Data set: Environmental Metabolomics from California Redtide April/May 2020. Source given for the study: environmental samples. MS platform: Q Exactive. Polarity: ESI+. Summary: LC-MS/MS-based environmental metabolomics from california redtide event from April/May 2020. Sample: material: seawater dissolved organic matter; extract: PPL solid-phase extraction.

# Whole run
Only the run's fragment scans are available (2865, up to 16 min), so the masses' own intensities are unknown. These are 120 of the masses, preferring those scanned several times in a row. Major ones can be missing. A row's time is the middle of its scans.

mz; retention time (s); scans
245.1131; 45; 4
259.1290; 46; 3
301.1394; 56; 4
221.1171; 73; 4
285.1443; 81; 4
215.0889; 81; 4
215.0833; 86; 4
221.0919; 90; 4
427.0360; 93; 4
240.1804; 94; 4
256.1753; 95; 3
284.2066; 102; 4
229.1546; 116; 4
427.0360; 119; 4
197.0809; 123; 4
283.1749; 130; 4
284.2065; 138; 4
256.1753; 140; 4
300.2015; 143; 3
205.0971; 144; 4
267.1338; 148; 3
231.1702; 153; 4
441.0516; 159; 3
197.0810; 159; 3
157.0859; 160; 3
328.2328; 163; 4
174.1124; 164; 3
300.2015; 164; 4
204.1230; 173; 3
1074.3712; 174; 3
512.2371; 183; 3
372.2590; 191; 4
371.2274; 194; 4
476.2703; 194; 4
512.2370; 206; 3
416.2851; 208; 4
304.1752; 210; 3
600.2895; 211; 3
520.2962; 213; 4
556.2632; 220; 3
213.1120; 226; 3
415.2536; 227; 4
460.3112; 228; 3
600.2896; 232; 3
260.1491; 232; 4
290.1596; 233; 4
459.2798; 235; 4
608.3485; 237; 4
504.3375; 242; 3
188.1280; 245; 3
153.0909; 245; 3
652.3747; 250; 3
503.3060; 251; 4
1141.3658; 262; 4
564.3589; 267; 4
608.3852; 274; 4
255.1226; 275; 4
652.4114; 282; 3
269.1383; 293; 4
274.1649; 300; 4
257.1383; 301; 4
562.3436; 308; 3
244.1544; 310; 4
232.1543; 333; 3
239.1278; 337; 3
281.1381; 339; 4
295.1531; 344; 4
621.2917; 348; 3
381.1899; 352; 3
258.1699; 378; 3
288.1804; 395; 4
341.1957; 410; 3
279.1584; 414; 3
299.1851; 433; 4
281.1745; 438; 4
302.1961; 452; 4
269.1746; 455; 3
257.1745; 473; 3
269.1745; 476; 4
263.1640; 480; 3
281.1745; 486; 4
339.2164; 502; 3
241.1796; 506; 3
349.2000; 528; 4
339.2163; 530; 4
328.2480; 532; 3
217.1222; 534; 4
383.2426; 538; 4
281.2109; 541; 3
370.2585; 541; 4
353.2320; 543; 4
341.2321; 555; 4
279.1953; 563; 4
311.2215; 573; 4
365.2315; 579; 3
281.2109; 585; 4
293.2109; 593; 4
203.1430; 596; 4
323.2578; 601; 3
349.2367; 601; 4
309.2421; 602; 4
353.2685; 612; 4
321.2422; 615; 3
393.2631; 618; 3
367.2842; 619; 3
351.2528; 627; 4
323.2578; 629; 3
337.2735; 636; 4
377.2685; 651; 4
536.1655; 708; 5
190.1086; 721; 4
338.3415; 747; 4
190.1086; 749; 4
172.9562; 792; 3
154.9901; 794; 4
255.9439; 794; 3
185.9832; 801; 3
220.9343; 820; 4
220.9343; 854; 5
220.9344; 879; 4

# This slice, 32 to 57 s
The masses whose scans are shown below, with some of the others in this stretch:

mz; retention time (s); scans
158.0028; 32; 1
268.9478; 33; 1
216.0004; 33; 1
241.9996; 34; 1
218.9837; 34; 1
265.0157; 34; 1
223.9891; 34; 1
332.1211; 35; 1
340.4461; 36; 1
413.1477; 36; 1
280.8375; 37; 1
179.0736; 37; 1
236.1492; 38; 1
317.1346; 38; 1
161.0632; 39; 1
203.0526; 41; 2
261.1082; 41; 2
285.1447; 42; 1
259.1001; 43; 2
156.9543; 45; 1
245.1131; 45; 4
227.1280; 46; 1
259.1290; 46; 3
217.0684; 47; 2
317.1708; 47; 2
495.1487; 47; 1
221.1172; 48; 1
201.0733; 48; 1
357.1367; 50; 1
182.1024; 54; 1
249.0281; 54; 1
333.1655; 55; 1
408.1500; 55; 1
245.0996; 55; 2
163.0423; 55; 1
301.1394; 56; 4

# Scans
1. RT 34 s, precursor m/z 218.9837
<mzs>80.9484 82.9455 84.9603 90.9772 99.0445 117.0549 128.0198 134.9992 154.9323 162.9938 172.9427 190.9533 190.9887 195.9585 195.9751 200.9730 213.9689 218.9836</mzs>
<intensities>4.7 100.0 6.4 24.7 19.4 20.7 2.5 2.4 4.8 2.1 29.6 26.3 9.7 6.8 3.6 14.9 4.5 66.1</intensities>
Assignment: Reads as inorganic or metal-containing ion. Confidence 0.80.

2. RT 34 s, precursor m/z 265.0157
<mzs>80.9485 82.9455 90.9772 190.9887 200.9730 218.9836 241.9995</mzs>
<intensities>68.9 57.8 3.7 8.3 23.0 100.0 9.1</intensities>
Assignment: Reads as inorganic or metal-containing ion. Confidence 0.80.

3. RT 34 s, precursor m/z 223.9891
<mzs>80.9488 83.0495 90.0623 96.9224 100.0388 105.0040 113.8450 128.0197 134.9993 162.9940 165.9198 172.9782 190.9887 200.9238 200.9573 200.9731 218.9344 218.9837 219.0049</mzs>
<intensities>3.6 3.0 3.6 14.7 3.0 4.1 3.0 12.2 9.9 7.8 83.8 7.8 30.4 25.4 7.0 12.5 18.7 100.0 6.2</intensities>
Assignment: Reads as inorganic or metal-containing ion. Confidence 0.80.

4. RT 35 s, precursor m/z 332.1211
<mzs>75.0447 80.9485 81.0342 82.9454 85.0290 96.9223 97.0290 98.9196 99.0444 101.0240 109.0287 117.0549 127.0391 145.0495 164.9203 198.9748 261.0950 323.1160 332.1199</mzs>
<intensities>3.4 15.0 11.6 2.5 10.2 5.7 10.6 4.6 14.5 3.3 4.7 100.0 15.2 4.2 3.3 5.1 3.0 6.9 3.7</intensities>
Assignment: By mass alone: 127.0391 C6H7O3+, 117.0549 C5H9O3+, 99.0444 C5H7O2+, 97.0290 C5H5O2+, 85.0290 C4H5O2+, 81.0342 C5H5O+.

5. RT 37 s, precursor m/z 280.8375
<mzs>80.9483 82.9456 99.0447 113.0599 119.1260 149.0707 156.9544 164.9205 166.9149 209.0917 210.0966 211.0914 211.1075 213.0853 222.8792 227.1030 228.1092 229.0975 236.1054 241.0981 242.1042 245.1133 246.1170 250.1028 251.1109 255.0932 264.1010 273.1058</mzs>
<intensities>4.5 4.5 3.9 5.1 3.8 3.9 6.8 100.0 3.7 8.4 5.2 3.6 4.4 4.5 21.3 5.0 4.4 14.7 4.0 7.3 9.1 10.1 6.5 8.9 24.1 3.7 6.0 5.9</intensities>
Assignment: Reads as inorganic or metal-containing ion. This scan alone may not settle the call. Confidence 0.78.

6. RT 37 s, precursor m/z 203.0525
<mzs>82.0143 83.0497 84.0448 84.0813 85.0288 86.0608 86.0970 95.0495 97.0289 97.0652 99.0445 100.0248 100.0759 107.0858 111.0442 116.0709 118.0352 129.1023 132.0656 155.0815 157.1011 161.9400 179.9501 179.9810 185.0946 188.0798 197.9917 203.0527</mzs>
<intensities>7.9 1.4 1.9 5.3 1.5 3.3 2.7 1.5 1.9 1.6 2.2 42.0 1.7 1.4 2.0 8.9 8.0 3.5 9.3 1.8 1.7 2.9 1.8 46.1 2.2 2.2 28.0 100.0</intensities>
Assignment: Not annotated.

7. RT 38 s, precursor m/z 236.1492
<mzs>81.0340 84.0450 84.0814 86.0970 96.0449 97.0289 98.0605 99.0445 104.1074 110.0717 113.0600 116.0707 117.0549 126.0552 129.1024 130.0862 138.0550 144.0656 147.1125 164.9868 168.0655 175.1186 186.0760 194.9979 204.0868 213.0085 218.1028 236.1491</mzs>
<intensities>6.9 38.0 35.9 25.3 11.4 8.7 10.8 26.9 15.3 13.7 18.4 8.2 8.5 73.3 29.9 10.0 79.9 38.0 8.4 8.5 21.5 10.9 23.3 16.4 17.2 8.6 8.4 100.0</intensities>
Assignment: Mass differences fit C5H8O4 to 104.1074. By mass alone: 130.0862 C6H12NO2+, 129.1024 C6H13N2O+, 117.0549 C5H9O3+, 116.0707 C5H10NO2+, 110.0717 C5H8N3+, 104.1074 C5H14NO+, 86.0970 C5H12N+, 84.0814 C5H10N+. Possible markers: 110.0717 (histidine immonium), 104.1074 (choline), 86.0970 (leucine or isoleucine immonium).

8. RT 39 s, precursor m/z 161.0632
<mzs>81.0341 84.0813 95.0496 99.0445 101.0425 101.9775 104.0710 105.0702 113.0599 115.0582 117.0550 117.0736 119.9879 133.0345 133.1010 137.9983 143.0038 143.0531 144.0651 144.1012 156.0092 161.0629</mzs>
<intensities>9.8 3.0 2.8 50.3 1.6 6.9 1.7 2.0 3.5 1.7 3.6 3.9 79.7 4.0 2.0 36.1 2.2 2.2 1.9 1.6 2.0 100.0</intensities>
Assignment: Composition C7H13O2S+; not identified further. Another ion of the same compound would help confirm this.

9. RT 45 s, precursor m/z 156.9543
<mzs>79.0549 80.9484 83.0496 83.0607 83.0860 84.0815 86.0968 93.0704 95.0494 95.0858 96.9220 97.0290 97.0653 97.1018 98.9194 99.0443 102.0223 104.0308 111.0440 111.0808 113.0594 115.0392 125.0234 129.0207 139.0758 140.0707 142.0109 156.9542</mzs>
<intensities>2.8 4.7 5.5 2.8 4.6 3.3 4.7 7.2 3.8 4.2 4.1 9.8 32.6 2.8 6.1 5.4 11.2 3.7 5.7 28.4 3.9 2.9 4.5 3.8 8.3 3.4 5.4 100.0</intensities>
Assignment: No annotation.

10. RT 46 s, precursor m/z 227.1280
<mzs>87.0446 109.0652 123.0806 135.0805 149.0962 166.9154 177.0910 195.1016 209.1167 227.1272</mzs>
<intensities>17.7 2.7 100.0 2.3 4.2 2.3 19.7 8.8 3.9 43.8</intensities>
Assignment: C12H19O4+; most likely C12H18O4 as [M+H]+. No structure assigned. Confidence 0.72.
Fragment ions:
- 87.0446 = C4H7O2+ loss of C8H12O2
- 177.0910 = C11H13O2+
- 195.1016 = C11H15O3+ loss of CH4O
- 227.1272 = C12H19O4+ (precursor)

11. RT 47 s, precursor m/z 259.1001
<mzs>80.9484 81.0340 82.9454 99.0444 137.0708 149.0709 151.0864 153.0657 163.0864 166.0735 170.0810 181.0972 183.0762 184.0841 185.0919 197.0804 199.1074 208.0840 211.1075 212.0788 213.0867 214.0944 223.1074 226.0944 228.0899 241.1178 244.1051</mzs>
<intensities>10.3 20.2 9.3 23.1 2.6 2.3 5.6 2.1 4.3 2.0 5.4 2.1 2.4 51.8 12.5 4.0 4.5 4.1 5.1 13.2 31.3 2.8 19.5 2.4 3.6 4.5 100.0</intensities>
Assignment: By mass alone: 99.0444 C5H7O2+, 81.0340 C5H5O+.

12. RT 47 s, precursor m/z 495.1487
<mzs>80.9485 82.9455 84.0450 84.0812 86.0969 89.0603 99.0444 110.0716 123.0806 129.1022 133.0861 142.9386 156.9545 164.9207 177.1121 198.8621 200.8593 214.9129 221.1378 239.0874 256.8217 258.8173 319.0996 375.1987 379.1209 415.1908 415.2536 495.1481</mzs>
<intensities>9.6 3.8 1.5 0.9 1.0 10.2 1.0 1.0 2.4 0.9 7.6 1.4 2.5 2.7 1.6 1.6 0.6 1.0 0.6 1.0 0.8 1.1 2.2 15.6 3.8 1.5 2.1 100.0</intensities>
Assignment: By mass alone: 129.1022 C6H13N2O+, 110.0716 C5H8N3+, 99.0444 C5H7O2+, 89.0603 C4H9O2+, 86.0969 C5H12N+, 84.0812 C5H10N+, 84.0450 C4H6NO+. Possible markers: 89.0603 (polyethylene glycol unit).

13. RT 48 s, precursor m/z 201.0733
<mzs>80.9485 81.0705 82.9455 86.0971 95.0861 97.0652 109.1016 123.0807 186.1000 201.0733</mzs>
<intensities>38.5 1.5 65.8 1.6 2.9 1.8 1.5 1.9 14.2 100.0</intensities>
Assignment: Tentative composition C7H14NaO5+. Another ion of the same compound would help confirm this.

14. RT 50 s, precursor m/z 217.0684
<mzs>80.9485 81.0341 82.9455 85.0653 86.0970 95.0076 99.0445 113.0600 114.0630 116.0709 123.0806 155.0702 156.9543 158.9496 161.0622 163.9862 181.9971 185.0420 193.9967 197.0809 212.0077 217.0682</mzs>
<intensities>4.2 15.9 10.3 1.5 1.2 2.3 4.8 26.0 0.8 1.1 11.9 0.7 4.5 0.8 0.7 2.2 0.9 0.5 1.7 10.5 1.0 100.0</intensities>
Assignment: Tentative composition C7H14NaO6+. This scan alone may not settle the call. Confidence 0.76.
Fragment ions:
- 81.0341 = C5H5O+
- 85.0653 = C5H9O+ loss of C2H5NaO5
- 99.0445 = C5H7O2+
- 113.0600 = C6H9O2+
- 217.0682 = C7H14NaO6+ (precursor)

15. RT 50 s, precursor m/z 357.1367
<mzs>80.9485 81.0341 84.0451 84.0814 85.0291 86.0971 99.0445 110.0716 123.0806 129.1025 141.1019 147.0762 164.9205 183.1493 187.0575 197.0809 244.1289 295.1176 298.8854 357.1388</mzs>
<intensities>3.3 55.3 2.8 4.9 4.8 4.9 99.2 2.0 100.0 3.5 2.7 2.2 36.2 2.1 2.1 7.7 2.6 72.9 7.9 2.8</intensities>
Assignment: By mass alone: 99.0445 C5H7O2+, 81.0341 C5H5O+.

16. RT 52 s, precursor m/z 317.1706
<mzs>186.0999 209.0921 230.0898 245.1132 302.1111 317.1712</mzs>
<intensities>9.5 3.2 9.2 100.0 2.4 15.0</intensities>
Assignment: C14H25N2O6+; most likely C14H24N2O6 as [M+H]+. No structure assigned. Confidence 0.73. Likely class: Carboxylic acids and derivatives.
Fragment ions:
- 245.1132 = C10H17N2O5+ loss of C4H8O
- 317.1712 = C14H25N2O6+ (precursor)

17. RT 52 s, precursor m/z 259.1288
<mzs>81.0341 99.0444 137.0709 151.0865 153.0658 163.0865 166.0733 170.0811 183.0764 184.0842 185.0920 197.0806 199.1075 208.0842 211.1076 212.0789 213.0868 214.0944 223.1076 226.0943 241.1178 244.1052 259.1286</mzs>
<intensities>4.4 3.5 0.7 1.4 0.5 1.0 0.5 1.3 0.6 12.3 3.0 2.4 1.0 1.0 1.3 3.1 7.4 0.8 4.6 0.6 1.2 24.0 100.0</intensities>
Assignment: C11H19N2O5+; most likely C11H18N2O5 as [M+H]+. No structure assigned. Confidence 0.99.
Fragment ions:
- 81.0341 = C5H5O+ loss of C6H14N2O4
- 99.0444 = C5H7O2+ loss of C6H12N2O3
- 151.0865 = C8H11N2O+ loss of C3H8O4
- 163.0865 = C9H11N2O+
- 170.0811 = C8H12NO3+ loss of C3H7NO2
- 184.0842 = C8H12N2O3+•
- 185.0920 = C8H13N2O3+ loss of C3H6O2
- 197.0806 = C10H13O4+ loss of CH6N2O
- 199.1075 = C9H15N2O3+ loss of C2H4O2
- 211.1076 = C10H15N2O3+ loss of CH4O2
- 212.0789 = C9H12N2O4+•
- 213.0868 = C9H13N2O4+ loss of C2H6O
- 223.1076 = C11H15N2O3+ loss of 2 H2O
- 244.1052 = C10H16N2O5+•
- 259.1286 = C11H19N2O5+ (precursor)
Candidates for C11H18N2O5 [M+H]+, with the chance of each:
- aplysiapalythine C, CN=C1CC(O)(CO)CC(NCC(=O)O)=C1OC 0.29
- COC1=C(NC=C(O)CO)CC(O)(CO)CC1=N (in silico) 0.06
- something else 0.65

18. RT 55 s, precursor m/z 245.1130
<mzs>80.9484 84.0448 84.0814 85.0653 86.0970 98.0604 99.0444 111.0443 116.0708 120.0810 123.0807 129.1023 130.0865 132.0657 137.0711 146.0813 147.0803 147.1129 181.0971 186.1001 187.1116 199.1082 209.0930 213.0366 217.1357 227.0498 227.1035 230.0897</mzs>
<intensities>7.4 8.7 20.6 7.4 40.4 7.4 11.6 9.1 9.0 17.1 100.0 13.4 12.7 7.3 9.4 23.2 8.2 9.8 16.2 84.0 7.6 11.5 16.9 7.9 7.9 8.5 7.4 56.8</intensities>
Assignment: C10H17N2O5+; most likely C10H16N2O5 as [M+H]+. No structure assigned. Confidence 0.70.
Fragment ions:
- 84.0448 = C4H6NO+ loss of C6H11NO4
- 84.0814 = C5H10N+ loss of C5H7NO5
- 85.0653 = C5H9O+ loss of C5H8N2O4
- 86.0970 = C5H12N+ loss of C5H5NO5
- 98.0604 = C5H8NO+ loss of C5H9NO4
- 99.0444 = C5H7O2+ loss of C5H10N2O3
- 111.0443 = C6H7O2+ loss of C4H10N2O3
- 116.0708 = C5H10NO2+ loss of C5H7NO3
- 120.0810 = C8H10N+ loss of C2H7NO5
- 129.1023 = C6H13N2O+ loss of C4H4O4
- 130.0865 = C6H12NO2+ loss of C4H5NO3
- 132.0657 = C5H10NO3+ loss of C5H7NO2
- 137.0711 = C7H9N2O+ loss of C3H8O4
- 146.0813 = C6H12NO3+ loss of C4H5NO2
- 181.0971 = C9H13N2O2+ loss of CH2O2 + H2O
- 199.1082 = C9H15N2O3+ loss of CH2O2
- 209.0930 = C10H13N2O3+ loss of 2 H2O
- 227.1035 = C10H15N2O4+ loss of H2O
- 230.0897 = C9H14N2O5+•

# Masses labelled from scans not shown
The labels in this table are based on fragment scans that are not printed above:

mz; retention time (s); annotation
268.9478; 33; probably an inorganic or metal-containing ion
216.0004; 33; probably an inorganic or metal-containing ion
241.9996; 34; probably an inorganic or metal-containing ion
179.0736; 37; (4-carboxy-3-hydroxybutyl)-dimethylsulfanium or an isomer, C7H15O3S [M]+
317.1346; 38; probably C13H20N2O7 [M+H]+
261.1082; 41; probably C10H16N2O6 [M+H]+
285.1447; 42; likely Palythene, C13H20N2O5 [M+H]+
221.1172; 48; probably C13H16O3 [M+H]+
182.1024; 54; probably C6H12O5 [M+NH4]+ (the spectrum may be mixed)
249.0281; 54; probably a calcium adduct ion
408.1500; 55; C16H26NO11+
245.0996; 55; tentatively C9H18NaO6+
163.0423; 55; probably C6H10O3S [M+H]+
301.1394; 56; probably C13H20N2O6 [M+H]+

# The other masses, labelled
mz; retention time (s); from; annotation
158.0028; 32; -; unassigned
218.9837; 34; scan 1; probably an inorganic or metal-containing ion
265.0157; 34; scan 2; probably an inorganic or metal-containing ion
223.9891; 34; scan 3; probably an inorganic or metal-containing ion
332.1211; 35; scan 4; unassigned
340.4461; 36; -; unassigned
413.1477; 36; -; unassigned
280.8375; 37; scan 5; probably an inorganic or metal-containing ion
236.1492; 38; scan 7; unassigned
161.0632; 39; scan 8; probably C7H13O2S+
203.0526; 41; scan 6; unassigned
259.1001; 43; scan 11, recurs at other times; unassigned (perhaps background, or a peak's tail)
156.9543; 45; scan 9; unassigned
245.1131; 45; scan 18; probably C10H16N2O5 [M+H]+
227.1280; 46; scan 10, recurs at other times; probably C12H18O4 [M+H]+ (perhaps background, or a peak's tail)
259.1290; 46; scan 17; probably C11H18N2O5 [M+H]+
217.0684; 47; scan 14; tentatively C7H14NaO6+
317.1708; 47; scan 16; probably C14H24N2O6 [M+H]+
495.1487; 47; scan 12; unassigned
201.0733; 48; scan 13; tentatively C7H14NaO5+
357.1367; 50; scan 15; unassigned
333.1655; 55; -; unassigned